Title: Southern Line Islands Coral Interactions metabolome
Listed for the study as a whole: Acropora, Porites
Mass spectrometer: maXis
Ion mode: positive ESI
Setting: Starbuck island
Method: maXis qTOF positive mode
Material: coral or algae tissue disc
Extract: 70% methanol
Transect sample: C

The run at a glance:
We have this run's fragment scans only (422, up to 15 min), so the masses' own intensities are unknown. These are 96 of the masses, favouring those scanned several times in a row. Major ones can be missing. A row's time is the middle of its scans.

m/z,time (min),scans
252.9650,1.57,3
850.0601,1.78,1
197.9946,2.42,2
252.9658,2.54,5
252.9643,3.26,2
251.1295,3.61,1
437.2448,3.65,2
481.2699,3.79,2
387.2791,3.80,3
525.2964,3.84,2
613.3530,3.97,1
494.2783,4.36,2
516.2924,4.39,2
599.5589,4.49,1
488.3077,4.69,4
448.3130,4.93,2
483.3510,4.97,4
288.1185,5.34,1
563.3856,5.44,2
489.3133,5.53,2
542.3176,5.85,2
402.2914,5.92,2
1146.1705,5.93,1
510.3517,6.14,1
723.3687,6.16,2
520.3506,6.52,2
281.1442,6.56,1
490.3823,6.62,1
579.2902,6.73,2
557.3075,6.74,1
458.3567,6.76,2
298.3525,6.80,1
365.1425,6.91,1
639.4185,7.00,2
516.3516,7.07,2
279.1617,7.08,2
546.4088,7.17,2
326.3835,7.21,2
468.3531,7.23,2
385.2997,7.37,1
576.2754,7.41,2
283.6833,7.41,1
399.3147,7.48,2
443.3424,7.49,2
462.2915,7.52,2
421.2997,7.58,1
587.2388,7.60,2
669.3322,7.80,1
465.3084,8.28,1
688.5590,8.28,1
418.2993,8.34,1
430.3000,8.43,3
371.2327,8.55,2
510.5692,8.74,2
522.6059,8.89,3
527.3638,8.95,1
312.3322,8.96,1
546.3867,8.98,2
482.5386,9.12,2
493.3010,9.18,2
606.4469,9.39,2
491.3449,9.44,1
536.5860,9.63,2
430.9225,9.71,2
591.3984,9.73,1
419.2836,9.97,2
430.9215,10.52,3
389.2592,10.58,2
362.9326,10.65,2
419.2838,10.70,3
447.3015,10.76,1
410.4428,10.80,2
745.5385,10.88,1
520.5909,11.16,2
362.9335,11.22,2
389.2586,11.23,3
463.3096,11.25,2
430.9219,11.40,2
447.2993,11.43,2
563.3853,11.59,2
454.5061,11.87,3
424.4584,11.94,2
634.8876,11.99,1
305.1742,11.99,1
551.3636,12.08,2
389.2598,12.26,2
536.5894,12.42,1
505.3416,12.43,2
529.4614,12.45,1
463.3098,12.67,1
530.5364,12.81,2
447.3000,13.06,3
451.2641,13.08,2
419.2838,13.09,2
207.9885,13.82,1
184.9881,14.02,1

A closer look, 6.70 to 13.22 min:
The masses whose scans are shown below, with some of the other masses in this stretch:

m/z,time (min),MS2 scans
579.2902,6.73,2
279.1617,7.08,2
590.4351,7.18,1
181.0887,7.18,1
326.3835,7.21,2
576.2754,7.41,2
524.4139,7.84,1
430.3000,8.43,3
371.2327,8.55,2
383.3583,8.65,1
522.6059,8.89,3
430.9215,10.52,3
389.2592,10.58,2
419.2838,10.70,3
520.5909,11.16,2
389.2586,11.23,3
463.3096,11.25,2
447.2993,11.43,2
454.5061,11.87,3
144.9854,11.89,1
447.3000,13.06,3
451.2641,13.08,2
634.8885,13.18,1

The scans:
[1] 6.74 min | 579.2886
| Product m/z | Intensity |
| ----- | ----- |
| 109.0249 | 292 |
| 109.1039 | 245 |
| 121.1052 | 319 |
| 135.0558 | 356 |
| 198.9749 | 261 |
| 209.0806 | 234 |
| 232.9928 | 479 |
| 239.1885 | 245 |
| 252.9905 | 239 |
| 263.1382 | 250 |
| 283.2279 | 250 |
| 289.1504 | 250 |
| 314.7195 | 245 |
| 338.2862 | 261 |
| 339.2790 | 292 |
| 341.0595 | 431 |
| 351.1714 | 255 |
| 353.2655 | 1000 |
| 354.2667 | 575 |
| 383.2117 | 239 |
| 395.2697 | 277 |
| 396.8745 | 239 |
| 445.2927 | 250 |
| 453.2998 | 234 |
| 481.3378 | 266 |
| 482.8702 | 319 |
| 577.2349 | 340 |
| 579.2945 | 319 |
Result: Tentative composition C25H48NaO11S+. A better scan would help confirm this.

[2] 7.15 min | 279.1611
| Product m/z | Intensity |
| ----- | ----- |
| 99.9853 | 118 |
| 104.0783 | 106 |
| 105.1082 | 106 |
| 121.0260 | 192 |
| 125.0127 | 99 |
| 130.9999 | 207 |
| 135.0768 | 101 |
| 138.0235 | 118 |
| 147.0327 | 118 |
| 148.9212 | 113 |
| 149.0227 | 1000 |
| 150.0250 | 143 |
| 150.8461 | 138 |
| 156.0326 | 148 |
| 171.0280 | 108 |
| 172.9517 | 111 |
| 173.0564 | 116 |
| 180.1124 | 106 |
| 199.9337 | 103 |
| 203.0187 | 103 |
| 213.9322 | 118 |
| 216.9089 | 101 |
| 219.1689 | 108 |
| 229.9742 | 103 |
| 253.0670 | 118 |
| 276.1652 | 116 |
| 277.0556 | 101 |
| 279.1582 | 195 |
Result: Tentative composition C16H23O4+. A better scan would help confirm this. Some main peaks are unassigned, so the spectrum may be mixed.

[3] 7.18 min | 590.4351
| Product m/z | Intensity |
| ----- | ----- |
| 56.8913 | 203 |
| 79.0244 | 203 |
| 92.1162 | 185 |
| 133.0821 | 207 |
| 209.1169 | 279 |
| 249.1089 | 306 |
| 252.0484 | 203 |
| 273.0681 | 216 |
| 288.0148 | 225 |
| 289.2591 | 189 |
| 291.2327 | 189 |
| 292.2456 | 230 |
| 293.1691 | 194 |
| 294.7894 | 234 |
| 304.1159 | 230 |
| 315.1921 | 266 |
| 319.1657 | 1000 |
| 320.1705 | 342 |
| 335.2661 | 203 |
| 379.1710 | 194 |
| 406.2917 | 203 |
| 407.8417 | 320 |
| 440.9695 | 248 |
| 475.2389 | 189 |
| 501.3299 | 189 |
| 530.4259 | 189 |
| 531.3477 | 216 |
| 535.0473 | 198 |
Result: Tentative composition C31H60NO9+. A better scan would help confirm this.

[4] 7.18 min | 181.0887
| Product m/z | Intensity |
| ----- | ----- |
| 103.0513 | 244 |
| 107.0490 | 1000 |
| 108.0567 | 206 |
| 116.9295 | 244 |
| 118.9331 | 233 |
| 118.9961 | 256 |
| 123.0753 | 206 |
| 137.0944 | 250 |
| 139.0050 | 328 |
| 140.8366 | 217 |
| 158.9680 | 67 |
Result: Ion formula C10H13O3+; adduct and structure open. A better scan would help confirm this. Some main peaks are unassigned, so the spectrum may be mixed.

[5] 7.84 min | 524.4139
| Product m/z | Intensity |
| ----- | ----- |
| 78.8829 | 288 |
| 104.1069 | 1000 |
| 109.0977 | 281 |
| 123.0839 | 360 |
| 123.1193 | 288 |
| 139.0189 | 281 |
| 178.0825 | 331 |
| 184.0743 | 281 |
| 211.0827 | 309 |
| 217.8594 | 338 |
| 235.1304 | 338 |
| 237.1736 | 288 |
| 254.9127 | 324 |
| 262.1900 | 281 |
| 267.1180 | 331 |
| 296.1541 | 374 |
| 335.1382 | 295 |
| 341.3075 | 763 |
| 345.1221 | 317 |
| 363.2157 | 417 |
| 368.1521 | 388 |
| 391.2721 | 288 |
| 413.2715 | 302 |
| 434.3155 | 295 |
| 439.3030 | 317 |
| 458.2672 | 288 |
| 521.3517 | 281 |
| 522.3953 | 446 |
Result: Tentative composition C27H59NO6P+. A better scan would help confirm this.

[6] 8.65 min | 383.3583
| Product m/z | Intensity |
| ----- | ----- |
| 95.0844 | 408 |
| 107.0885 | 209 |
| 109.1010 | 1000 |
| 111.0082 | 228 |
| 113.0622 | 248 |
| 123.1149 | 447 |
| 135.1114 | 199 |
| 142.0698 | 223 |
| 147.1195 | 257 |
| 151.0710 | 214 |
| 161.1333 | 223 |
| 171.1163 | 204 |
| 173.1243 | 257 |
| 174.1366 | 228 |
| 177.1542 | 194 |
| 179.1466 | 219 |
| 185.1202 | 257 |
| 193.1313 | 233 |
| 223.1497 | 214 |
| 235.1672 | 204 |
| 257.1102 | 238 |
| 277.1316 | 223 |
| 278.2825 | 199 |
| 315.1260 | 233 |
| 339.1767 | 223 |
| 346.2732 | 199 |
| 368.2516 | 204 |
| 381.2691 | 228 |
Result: Tentative composition C24H47O3+. A better scan would help confirm this. Some main peaks are unassigned, so the spectrum may be mixed.

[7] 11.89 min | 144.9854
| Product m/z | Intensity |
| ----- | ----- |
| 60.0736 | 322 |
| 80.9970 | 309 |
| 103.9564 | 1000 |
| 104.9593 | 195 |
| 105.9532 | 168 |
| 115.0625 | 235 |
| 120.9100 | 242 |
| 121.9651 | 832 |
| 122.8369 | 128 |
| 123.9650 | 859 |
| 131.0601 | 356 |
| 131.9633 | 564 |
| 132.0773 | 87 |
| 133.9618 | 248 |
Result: Reads as inorganic or metal-containing ion.

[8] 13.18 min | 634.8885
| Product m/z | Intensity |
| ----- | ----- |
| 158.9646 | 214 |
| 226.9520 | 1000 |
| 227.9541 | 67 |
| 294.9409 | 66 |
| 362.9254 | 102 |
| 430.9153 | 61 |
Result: Reads as inorganic or metal-containing ion.

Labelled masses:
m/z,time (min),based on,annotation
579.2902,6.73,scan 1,tentatively C25H48NaO11S+
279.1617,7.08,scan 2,tentatively C16H23O4+ (the spectrum may be mixed)
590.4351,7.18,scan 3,tentatively C31H60NO9+
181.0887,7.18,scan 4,probably C10H13O3+ (the spectrum may be mixed)
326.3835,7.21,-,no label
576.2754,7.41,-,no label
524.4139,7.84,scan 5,tentatively C27H59NO6P+
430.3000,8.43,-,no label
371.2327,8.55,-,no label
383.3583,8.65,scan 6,tentatively C24H47O3+ (the spectrum may be mixed)
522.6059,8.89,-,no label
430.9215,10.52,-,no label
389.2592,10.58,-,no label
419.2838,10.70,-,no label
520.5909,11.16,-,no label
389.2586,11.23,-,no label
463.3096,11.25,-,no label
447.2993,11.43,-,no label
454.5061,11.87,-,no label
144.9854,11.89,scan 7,probably an inorganic or metal-containing ion
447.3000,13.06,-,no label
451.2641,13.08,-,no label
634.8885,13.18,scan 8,probably an inorganic or metal-containing ion